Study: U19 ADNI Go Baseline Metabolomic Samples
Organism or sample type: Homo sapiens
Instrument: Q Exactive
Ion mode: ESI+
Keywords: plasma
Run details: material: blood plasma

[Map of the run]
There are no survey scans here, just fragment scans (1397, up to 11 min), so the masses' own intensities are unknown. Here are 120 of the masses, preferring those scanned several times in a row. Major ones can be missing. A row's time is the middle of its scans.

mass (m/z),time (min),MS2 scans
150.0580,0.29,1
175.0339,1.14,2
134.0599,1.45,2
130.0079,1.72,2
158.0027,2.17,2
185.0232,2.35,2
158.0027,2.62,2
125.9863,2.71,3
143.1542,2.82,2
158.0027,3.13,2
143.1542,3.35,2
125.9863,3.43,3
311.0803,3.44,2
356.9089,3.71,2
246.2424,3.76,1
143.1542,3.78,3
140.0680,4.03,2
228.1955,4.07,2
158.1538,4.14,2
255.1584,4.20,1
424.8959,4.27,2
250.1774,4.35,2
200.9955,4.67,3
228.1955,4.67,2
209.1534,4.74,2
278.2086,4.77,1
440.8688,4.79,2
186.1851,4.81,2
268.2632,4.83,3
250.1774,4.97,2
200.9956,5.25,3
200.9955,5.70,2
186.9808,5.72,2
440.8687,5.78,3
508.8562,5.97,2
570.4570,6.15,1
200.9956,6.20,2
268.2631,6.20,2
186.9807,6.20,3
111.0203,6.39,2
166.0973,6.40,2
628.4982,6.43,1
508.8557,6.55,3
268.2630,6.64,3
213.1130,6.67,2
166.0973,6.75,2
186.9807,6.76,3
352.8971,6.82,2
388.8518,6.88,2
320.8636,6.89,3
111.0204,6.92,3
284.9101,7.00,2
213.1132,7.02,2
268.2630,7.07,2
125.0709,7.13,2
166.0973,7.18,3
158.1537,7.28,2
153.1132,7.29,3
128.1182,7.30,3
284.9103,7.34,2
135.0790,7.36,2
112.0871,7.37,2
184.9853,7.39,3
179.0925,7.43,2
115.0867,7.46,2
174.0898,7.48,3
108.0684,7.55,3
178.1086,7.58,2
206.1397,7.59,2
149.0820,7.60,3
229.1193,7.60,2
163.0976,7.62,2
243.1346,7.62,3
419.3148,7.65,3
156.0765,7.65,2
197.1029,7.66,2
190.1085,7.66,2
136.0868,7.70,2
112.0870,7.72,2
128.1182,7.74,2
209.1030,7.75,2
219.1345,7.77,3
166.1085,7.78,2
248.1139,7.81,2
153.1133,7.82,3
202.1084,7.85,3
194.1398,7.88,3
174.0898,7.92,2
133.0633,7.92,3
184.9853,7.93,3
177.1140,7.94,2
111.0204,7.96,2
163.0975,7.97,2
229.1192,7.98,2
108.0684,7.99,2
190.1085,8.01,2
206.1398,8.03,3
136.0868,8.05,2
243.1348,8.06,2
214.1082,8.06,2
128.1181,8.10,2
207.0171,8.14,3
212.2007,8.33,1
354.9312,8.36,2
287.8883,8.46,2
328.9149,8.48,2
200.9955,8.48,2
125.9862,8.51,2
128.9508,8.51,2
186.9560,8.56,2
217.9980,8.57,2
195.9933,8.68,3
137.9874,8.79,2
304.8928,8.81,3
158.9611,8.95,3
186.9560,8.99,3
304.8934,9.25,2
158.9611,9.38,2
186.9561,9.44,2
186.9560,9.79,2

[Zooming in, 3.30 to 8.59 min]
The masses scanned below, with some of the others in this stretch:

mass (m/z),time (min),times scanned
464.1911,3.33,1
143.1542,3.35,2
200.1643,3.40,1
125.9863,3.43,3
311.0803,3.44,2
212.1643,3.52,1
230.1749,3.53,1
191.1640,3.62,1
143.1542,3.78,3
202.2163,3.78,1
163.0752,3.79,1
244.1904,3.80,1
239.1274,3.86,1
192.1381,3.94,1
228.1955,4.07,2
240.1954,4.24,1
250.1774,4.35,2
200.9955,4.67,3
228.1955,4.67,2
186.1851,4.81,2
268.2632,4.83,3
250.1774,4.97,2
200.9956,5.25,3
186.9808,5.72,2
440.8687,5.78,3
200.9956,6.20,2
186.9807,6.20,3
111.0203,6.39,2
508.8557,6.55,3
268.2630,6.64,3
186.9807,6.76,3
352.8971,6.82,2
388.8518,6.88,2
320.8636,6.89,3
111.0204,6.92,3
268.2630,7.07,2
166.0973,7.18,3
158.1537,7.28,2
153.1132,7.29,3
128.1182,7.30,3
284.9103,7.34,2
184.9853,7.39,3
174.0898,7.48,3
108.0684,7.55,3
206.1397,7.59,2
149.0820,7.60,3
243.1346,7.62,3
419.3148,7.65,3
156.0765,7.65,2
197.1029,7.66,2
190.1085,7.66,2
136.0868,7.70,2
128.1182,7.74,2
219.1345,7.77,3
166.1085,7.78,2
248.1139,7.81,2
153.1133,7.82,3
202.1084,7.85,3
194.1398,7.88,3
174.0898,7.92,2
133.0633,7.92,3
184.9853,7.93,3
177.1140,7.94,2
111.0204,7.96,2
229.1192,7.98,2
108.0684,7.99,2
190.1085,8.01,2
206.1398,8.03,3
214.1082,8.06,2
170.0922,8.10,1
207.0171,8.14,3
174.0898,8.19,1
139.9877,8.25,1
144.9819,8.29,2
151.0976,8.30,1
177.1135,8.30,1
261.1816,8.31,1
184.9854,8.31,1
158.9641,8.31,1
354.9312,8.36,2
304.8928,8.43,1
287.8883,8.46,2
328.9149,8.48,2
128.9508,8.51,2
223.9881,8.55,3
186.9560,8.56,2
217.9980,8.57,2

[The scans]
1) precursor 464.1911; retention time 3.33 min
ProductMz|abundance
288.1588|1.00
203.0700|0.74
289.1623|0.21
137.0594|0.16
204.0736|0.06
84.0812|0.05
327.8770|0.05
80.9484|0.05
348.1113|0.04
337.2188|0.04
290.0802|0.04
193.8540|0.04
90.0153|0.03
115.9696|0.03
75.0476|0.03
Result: Ion C23H30NO9+, likely [M+H]+ of C23H29NO9; structure open.
Possible structures for C23H29NO9 [M+H]+ (probability): COc1cc(C=CC=CC(=O)N2CCCCC2)ccc1OC1OC(C(=O)O)C(O)C(O)C1O (in silico): 20% | other: 80%
Peak formulas, by exact mass: 84.0812 = C5H10N+ | 137.0594 = C8H9O2+ | 203.0700 = C12H11O3+ | 288.1588 = C17H22NO3+

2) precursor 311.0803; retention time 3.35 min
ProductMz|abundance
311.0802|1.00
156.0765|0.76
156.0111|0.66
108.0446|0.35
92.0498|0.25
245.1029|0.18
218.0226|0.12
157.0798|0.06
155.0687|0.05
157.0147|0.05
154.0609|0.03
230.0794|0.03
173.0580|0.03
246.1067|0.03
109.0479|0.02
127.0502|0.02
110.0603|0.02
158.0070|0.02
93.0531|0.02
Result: Sulfadimethoxine, C12H14N4O4S, [M+H]+, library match (level 2). SMILES COc1cc(NS(=O)(=O)c2ccc(N)cc2)nc(OC)n1 Could also be Sulfadoxine (COc1ncnc(NS(=O)(=O)c2ccc(N)cc2)c1OC).
Peak formulas, by exact mass: 92.0498 = C6H6N+ | 108.0446 = C6H6NO+ | 110.0603 = C6H8NO+ | 127.0502 = C5H7N2O2+ | 154.0609 = C6H8N3O2+ | 156.0111 = C6H6NO2S+ | 156.0765 = C6H10N3O2+ | 218.0226 = C6H8N3O4S+ | 245.1029 = C12H13N4O2+ | 311.0802 = precursor

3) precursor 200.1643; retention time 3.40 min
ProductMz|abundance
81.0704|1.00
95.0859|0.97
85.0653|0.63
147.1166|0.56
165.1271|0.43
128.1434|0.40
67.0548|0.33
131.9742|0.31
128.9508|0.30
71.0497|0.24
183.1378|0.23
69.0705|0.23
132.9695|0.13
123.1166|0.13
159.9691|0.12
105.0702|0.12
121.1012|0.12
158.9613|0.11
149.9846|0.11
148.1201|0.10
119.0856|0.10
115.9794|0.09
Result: Ion formula C11H22NO2+; adduct and structure open.
Peak formulas, by exact mass: 67.0548 = C5H7+ | 69.0705 = C5H9+ | 71.0497 = C4H7O+ | 81.0704 = C6H9+ | 85.0653 = C5H9O+ | 95.0859 = C7H11+ | 105.0702 = C8H9+ | 119.0856 = C9H11+ | 121.1012 = C9H13+ | 123.1166 = C9H15+ | 147.1166 = C11H15+ | 165.1271 = C11H17O+ | 183.1378 = C11H19O2+

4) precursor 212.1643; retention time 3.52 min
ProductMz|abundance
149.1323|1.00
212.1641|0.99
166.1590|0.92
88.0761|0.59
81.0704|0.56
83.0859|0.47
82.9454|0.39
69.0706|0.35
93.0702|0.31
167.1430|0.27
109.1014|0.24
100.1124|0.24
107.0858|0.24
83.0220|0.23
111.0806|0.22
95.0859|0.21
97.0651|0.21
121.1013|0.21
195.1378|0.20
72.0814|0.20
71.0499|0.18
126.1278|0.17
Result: Ion formula C12H22NO2+; adduct and structure open.
Peak formulas, by exact mass: 69.0706 = C5H9+ | 71.0499 = C4H7O+ | 72.0814 = C4H10N+ | 81.0704 = C6H9+ | 83.0859 = C6H11+ | 88.0761 = C4H10NO+ | 93.0702 = C7H9+ | 95.0859 = C7H11+ | 97.0651 = C6H9O+ | 100.1124 = C6H14N+ | 107.0858 = C8H11+ | 109.1014 = C8H13+ | 111.0806 = C7H11O+ | 121.1013 = C9H13+ | 126.1278 = C8H16N+ | 149.1323 = C11H17+ | 166.1590 = C11H20N+ | 167.1430 = C11H19O+ | 195.1378 = C12H19O2+ | 212.1641 = precursor

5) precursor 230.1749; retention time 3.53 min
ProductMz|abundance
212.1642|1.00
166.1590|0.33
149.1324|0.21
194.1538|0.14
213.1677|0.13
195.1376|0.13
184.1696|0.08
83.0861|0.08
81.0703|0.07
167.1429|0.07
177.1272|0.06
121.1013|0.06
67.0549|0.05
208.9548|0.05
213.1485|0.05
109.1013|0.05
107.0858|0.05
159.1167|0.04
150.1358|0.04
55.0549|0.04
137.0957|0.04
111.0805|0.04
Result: Ion C12H24NO3+, likely [M+H]+ of C12H23NO3; structure open.
Possible structures for C12H23NO3 [M+H]+ (probability): 12-amino-12-oxododecanoic acid, NC(=O)CCCCCCCCCCC(=O)O (in silico): 21% | other: 79%
Peak formulas, by exact mass: 55.0549 = C4H7+ | 67.0549 = C5H7+ | 81.0703 = C6H9+ | 83.0861 = C6H11+ | 107.0858 = C8H11+ | 109.1013 = C8H13+ | 121.1013 = C9H13+ | 137.0957 = C9H13O+ | 149.1324 = C11H17+ | 159.1167 = C12H15+ | 166.1590 = C11H20N+ | 167.1429 = C11H19O+ | 177.1272 = C12H17O+ | 184.1696 = C11H22NO+ | 194.1538 = C12H20NO+ | 195.1376 = C12H19O2+ | 212.1642 = C12H22NO2+ | 213.1485 = C12H21O3+

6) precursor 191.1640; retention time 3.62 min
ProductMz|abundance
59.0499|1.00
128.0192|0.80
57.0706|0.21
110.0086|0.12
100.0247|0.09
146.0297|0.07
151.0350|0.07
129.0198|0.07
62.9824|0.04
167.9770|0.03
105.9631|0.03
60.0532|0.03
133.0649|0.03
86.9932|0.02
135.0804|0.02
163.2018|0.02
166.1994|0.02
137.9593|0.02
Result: Ion C10H23O3+, likely [M+H]+ of C10H22O3; structure open.
Possible structures for C10H22O3 [M+H]+ (probability): 1-(1-butoxypropan-2-yloxy)propan-2-ol, CCCCOCC(C)OCC(C)O: 27% | 2-(2-butoxypropoxy)propan-1-ol, CCCCOC(C)COC(C)CO: 5% | 3-(3-butoxypropoxy)propan-1-ol, CCCCOCCCOCCCO (in silico): 3% | 1-(2-butoxypropoxy)propan-2-ol, CCCCOC(C)COCC(C)O: 3% | other: 62%
Peak formulas, by exact mass: 57.0706 = C4H9+ | 59.0499 = C3H7O+

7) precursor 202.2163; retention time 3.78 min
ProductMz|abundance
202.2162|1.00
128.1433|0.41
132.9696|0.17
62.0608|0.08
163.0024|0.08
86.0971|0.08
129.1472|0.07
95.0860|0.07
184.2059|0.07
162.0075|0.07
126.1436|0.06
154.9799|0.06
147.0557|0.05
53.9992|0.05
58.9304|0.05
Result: Ion formula C12H28NO+; adduct and structure open.
Peak formulas, by exact mass: 62.0608 = C2H8NO+ | 86.0971 = C5H12N+ | 95.0860 = C7H11+ | 128.1433 = C8H18N+ | 184.2059 = C12H26N+ | 202.2162 = precursor

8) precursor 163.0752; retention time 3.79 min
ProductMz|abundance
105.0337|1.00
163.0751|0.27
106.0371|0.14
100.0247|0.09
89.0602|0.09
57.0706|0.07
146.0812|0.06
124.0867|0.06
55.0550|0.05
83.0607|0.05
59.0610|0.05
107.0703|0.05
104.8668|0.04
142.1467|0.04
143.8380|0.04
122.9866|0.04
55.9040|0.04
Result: Ion formula C10H11O2+; adduct and structure open.
Possible structures (probability): Benzoylacetone, CC(=O)CC(=O)c1ccccc1 as [M+H]+: 41% | Allyl benzoate, C=CCOC(=O)c1ccccc1 as [M+H]+: 6% | 3-hydroxypropyl benzoate, O=C(OCCCO)c1ccccc1 as [M+H-H2O]+: 3% | other: 50%
Peak formulas, by exact mass: 55.0550 = C4H7+ | 105.0337 = C7H5O+ | 163.0751 = precursor

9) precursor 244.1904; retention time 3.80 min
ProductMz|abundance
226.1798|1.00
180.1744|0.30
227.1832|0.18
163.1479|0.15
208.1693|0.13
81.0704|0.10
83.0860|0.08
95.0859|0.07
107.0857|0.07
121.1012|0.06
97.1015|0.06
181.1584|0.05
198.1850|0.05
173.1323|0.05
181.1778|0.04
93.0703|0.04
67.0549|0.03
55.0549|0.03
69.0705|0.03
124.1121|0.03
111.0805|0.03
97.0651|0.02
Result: Ion C13H26NO3+, likely [M+H]+ of C13H25NO3; structure open.
Possible structures for C13H25NO3 [M+H]+ (probability): 13-amino-13-oxotridecanoic acid, NC(=O)CCCCCCCCCCCC(=O)O (in silico): 21% | other: 79%
Peak formulas, by exact mass: 81.0704 = C6H9+ | 83.0860 = C6H11+ | 95.0859 = C7H11+ | 97.1015 = C7H13+ | 107.0857 = C8H11+ | 121.1012 = C9H13+ | 163.1479 = C12H19+ | 173.1323 = C13H17+ | 180.1744 = C12H22N+ | 181.1584 = C12H21O+ | 198.1850 = C12H24NO+ | 208.1693 = C13H22NO+ | 226.1798 = C13H24NO2+

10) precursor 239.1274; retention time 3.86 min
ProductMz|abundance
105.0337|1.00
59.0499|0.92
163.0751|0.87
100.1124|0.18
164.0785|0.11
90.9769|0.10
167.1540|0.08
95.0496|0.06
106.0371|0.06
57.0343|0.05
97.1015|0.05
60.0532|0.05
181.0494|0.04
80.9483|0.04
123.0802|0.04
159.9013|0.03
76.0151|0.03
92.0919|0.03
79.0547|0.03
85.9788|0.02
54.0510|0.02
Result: Ion C13H19O4+, likely [M+H]+ of C13H18O4; structure open.
Possible structures for C13H18O4 [M+H]+ (probability): 1-(1-hydroxypropan-2-yloxy)propan-2-yl benzoate, CC(CO)OCC(C)OC(=O)c1ccccc1: 5% | 3-(3-hydroxypropoxy)propyl benzoate, O=C(OCCCOCCCO)c1ccccc1: 4% | 1-(2-hydroxypropoxy)propan-2-yl benzoate, CC(O)COCC(C)OC(=O)c1ccccc1: 3% | other: 88%
Peak formulas, by exact mass: 57.0343 = C3H5O+ | 59.0499 = C3H7O+ | 95.0496 = C6H7O+ | 97.1015 = C7H13+ | 105.0337 = C7H5O+ | 163.0751 = C10H11O2+ | 181.0494 = C9H9O4+

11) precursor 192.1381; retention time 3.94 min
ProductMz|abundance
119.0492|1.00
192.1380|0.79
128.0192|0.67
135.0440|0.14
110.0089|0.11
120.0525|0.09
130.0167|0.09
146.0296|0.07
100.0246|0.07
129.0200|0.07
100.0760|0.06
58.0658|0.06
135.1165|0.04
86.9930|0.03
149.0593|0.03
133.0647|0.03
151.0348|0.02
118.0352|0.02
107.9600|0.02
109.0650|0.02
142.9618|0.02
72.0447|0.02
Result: Ion formula C12H18NO+; adduct and structure open.
Peak formulas, by exact mass: 58.0658 = C3H8N+ | 100.0760 = C5H10NO+ | 119.0492 = C8H7O+ | 192.1380 = precursor

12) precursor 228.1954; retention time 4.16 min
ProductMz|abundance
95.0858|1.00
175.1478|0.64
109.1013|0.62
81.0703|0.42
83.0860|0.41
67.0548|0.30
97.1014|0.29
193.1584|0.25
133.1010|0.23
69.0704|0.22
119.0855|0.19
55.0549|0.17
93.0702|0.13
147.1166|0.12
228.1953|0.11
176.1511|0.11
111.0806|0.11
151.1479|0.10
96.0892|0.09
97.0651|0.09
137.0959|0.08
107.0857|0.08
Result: Ion formula C13H26NO2+; adduct and structure open. Likely class: Fatty Acyls.
Peak formulas, by exact mass: 55.0549 = C4H7+ | 67.0548 = C5H7+ | 69.0704 = C5H9+ | 81.0703 = C6H9+ | 83.0860 = C6H11+ | 93.0702 = C7H9+ | 95.0858 = C7H11+ | 97.0651 = C6H9O+ | 97.1014 = C7H13+ | 107.0857 = C8H11+ | 109.1013 = C8H13+ | 111.0806 = C7H11O+ | 119.0855 = C9H11+ | 133.1010 = C10H13+ | 147.1166 = C11H15+ | 151.1479 = C11H19+ | 175.1478 = C13H19+ | 193.1584 = C13H21O+ | 228.1953 = precursor

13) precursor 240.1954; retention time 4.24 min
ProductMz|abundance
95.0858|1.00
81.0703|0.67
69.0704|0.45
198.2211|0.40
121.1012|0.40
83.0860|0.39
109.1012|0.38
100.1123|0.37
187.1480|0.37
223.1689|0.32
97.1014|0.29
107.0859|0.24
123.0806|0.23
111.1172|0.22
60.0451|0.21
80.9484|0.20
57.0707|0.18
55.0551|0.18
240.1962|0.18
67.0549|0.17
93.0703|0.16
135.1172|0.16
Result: Ion formula C14H26NO2+; adduct and structure open.
Peak formulas, by exact mass: 55.0551 = C4H7+ | 57.0707 = C4H9+ | 67.0549 = C5H7+ | 69.0704 = C5H9+ | 81.0703 = C6H9+ | 83.0860 = C6H11+ | 93.0703 = C7H9+ | 95.0858 = C7H11+ | 97.1014 = C7H13+ | 107.0859 = C8H11+ | 109.1012 = C8H13+ | 111.1172 = C8H15+ | 121.1012 = C9H13+ | 123.0806 = C8H11O+ | 135.1172 = C10H15+ | 187.1480 = C14H19+ | 223.1689 = C14H23O2+ | 240.1962 = precursor

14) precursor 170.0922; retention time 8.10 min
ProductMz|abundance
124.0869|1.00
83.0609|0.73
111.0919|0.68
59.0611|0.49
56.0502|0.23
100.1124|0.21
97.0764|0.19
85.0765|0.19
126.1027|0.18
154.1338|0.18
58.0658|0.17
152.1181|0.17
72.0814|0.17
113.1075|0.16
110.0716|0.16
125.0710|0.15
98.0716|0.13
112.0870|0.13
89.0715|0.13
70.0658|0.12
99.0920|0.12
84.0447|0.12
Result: Ion C7H12N3O2+, likely [M+H]+ of C7H11N3O2; structure open.
Possible structures (probability): 1-Methyl-L-histidine, Cn1cnc(CC(N)C(=O)O)c1 as [M+H]+: 6% | 3-methylhistidine, C[n+]1c[nH]cc1CC(N)C(=O)O as [M+H]+: 6% | 2-(1H-imidazol-5-ylmethylamino)propanoic acid, CC(NCc1cnc[nH]1)C(=O)O as [M+H]+: 4% | other: 84%
Peak formulas, by exact mass: 56.0502 = C3H6N+ | 58.0658 = C3H8N+ | 59.0611 = C2H7N2+ | 70.0658 = C4H8N+ | 72.0814 = C4H10N+ | 83.0609 = C4H7N2+ | 84.0447 = C4H6NO+ | 85.0765 = C4H9N2+ | 89.0715 = C3H9N2O+ | 97.0764 = C5H9N2+ | 98.0716 = C4H8N3+ | 99.0920 = C5H11N2+ | 110.0716 = C5H8N3+ | 111.0919 = C6H11N2+ | 112.0870 = C5H10N3+ | 124.0869 = C6H10N3+ | 125.0710 = C6H9N2O+ | 126.1027 = C6H12N3+

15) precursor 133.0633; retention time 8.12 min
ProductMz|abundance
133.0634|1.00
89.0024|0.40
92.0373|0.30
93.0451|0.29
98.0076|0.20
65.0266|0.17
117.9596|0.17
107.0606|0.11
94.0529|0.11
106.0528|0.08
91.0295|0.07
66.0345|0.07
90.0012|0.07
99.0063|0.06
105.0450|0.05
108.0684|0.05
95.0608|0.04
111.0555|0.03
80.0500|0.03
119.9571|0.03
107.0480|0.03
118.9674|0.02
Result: Neutral losses: HCN to 106.0528. Small ions: 105.0450 C6H5N2+, 95.0608 C5H7N2+, 93.0451 C5H5N2+, 91.0295 C5H3N2+, 80.0500 C5H6N+.

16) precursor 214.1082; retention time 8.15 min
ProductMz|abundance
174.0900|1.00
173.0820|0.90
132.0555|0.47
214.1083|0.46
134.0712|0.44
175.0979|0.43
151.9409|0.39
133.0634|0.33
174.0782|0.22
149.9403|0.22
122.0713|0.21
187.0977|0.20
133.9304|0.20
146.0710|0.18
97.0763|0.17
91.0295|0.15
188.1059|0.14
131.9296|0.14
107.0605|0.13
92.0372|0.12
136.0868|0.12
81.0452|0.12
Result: Ion formula C11H12N5+; adduct and structure open. This scan alone may not settle the call.
Peak formulas, by exact mass: 81.0452 = C4H5N2+ | 91.0295 = C5H3N2+ | 92.0372 = C5H4N2+• | 97.0763 = C5H9N2+ | 107.0605 = C6H7N2+ | 122.0713 = C6H8N3+ | 132.0555 = C7H6N3+ | 133.0634 = C7H7N3+• | 134.0712 = C7H8N3+ | 136.0868 = C7H10N3+ | 146.0710 = C8H8N3+ | 173.0820 = C9H9N4+ | 174.0782 = C8H8N5+ | 174.0900 = C9H10N4+• | 175.0979 = C9H11N4+ | 187.0977 = C10H11N4+ | 188.1059 = C10H12N4+• | 214.1083 = precursor

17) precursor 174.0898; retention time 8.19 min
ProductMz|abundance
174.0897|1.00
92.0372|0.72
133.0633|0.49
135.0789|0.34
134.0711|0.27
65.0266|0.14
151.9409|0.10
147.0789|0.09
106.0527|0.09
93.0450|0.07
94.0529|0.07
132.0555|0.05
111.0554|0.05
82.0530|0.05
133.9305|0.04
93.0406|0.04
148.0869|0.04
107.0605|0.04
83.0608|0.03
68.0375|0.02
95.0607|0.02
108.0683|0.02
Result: Neutral losses: HCN to 147.0789. Small ions: 134.0711 C7H8N3+, 132.0555 C7H6N3+, 107.0605 C6H7N2+.

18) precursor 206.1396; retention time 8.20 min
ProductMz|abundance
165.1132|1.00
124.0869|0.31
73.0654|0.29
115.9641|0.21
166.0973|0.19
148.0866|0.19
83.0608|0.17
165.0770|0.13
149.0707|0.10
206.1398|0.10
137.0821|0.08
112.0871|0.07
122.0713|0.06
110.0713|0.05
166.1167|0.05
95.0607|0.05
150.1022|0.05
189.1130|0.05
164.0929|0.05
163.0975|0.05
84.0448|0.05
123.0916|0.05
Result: Ion formula C10H16N5+; adduct and structure open. This scan alone may not settle the call.
Peak formulas, by exact mass: 83.0608 = C4H7N2+ | 95.0607 = C5H7N2+ | 110.0713 = C5H8N3+ | 112.0871 = C5H10N3+ | 122.0713 = C6H8N3+ | 123.0916 = C7H11N2+ | 124.0869 = C6H10N3+ | 137.0821 = C6H9N4+ | 148.0866 = C8H10N3+ | 150.1022 = C8H12N3+ | 163.0975 = C8H11N4+ | 164.0929 = C7H10N5+ | 165.1132 = C8H13N4+ | 189.1130 = C10H13N4+ | 206.1398 = precursor

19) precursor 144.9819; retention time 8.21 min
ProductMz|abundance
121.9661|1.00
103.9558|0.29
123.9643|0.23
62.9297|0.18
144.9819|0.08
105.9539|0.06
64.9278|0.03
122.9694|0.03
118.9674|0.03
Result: Likely inorganic or metal-containing ion.

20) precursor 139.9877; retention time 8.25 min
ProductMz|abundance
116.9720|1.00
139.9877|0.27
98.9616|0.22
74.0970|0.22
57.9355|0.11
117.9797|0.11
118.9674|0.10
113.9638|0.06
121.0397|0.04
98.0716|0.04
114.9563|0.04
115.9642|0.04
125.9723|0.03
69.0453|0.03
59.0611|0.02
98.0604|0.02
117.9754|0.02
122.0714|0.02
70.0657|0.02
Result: Likely inorganic or metal-containing ion.

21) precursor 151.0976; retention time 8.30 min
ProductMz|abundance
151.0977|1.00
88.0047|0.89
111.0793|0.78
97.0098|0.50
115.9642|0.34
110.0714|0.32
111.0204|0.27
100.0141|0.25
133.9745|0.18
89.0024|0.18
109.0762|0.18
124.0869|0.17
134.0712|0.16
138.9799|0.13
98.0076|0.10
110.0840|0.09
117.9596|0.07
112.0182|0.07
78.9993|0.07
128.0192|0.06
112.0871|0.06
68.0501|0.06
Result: Ion formula C7H11N4+; adduct and structure open. This scan alone may not settle the call.

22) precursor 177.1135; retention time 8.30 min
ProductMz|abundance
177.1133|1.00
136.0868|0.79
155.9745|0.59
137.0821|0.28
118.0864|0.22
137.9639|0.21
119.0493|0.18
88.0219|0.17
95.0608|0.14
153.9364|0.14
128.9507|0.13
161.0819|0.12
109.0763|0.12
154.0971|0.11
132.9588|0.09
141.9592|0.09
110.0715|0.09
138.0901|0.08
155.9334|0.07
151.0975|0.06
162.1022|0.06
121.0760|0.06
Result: Best ion formula, uncertain: C9H13N4+.

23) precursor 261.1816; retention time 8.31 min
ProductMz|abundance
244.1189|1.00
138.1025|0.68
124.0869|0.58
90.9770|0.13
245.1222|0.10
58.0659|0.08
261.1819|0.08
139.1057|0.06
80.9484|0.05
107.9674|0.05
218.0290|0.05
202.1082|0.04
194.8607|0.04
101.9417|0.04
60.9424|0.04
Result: Small ions: 138.1025 C7H12N3+, 124.0869 C6H10N3+.

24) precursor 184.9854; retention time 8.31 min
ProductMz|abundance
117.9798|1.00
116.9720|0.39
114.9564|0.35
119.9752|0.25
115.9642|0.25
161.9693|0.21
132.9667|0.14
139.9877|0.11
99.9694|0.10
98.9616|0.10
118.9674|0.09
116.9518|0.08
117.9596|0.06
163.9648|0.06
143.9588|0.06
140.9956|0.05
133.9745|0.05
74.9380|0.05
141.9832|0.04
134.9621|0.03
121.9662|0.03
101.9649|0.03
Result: Likely inorganic or metal-containing ion.

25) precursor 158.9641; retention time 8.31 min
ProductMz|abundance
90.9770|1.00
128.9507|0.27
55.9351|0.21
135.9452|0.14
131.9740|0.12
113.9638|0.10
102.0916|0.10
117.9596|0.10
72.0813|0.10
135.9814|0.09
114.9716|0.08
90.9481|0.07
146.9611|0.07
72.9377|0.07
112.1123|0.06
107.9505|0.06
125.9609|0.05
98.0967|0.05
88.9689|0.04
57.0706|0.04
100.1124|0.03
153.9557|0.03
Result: Likely salt cluster ion.

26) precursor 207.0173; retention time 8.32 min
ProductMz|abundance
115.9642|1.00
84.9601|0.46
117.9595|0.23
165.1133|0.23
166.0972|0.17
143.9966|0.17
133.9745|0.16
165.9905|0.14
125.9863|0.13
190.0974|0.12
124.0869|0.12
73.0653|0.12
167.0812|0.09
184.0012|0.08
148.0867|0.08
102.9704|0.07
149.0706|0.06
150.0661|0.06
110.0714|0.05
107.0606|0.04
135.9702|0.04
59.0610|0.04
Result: Likely inorganic or metal-containing ion. This scan alone may not settle the call.

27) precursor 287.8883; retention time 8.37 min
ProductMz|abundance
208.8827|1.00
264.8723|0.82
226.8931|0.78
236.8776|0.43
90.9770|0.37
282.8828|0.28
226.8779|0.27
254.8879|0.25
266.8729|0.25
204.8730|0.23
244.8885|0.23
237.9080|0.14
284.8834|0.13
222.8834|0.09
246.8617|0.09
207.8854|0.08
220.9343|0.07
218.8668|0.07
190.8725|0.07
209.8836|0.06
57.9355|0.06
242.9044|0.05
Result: Likely inorganic or metal-containing ion.

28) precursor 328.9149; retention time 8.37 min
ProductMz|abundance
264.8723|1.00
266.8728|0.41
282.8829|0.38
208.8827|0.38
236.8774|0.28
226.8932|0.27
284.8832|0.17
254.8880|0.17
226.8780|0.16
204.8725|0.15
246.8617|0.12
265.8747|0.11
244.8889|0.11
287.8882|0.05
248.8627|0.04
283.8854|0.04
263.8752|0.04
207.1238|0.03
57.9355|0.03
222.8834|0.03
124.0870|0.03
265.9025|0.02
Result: Likely inorganic or metal-containing ion.

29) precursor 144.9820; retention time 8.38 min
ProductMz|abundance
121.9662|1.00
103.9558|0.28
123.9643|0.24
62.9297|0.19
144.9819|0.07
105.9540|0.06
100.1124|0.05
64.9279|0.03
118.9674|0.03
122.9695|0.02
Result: Likely inorganic or metal-containing ion.

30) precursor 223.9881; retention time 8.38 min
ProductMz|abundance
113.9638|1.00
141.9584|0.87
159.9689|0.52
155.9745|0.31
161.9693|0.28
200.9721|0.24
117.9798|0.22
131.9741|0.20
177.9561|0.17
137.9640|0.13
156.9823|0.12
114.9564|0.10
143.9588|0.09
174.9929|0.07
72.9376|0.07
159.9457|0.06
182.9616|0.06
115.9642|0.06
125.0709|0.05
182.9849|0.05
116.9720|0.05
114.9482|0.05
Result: Likely inorganic or metal-containing ion.

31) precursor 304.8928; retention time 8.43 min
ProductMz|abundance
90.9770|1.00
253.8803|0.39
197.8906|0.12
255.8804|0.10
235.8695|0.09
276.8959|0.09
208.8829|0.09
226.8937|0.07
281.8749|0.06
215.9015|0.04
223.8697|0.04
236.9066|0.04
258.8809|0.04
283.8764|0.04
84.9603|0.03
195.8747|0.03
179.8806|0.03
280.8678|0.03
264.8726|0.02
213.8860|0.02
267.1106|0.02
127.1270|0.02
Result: Likely inorganic or metal-containing ion.

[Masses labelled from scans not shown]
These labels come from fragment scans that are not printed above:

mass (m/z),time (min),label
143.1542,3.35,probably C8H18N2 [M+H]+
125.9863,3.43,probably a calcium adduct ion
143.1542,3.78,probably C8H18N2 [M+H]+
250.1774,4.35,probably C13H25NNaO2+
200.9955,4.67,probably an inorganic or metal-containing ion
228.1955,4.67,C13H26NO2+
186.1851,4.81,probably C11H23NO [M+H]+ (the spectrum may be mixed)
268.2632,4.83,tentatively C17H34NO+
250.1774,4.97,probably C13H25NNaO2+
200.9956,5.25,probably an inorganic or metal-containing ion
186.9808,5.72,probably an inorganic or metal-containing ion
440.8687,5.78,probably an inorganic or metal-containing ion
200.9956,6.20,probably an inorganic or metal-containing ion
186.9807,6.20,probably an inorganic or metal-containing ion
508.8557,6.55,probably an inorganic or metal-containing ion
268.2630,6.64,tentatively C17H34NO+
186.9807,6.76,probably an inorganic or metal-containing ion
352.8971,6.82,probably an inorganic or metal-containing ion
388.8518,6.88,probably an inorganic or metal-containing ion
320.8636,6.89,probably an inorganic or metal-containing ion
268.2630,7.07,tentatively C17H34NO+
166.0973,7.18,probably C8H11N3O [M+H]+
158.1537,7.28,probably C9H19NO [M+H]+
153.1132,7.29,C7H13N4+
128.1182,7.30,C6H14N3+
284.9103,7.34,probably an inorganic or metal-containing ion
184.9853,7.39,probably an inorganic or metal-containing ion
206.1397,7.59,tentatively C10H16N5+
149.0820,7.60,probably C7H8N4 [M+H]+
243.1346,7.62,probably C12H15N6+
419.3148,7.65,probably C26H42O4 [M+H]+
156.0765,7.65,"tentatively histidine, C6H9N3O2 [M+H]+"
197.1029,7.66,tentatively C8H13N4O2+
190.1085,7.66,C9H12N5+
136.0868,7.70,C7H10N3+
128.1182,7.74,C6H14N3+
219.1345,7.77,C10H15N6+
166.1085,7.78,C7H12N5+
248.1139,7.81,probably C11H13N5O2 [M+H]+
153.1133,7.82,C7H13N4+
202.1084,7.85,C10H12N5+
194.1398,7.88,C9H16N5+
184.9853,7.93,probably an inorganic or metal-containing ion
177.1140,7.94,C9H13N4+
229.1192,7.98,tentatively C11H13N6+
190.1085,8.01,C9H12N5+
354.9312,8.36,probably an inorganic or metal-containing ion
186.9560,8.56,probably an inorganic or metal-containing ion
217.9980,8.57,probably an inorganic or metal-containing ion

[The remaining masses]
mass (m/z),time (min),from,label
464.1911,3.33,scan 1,probably C23H29NO9 [M+H]+
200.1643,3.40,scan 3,C11H22NO2+
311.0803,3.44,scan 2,"putatively Sulfadimethoxine or an isomer, C12H14N4O4S [M+H]+, often an added standard"
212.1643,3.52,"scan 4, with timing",probably [M+H-H2O]+ of the molecule that gives 230.1749 (C12H23NO3)
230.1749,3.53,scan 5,probably C12H23NO3 [M+H]+
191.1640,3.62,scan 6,probably C10H22O3 [M+H]+
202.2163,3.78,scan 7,C12H28NO+
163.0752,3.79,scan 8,C10H11O2+
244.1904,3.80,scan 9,probably C13H25NO3 [M+H]+
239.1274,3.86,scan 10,probably C13H18O4 [M+H]+
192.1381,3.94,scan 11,C12H18NO+
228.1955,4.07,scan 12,C13H26NO2+
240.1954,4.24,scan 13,C14H26NO2+
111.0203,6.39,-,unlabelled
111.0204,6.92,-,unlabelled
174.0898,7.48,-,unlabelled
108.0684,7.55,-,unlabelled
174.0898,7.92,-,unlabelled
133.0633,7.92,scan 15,unlabelled
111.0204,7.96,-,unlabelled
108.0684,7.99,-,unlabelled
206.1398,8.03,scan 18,probably C10H16N5+
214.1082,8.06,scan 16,probably C11H12N5+
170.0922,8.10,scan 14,probably C7H11N3O2 [M+H]+
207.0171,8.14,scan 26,probably an inorganic or metal-containing ion
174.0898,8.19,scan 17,unlabelled
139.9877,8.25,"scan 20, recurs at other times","probably an inorganic or metal-containing ion (perhaps background, or a peak's tail)"
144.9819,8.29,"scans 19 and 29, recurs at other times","probably an inorganic or metal-containing ion (perhaps background, or a peak's tail)"
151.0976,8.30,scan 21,probably C7H11N4+
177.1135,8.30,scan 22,tentatively C9H13N4+
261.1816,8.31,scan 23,unlabelled
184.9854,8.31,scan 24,probably an inorganic or metal-containing ion
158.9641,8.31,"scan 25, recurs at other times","probably a salt cluster ion (perhaps background, or a peak's tail)"
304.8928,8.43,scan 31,probably an inorganic or metal-containing ion
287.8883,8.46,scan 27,probably an inorganic or metal-containing ion
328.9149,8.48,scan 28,probably an inorganic or metal-containing ion
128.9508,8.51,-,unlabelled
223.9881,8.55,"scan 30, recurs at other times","probably an inorganic or metal-containing ion (perhaps background, or a peak's tail)"

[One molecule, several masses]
- At 3.53 min, 2 masses probably come from one molecule, C12H23NO3: 230.1749 [M+H]+ and 212.1643 [M+H-H2O]+.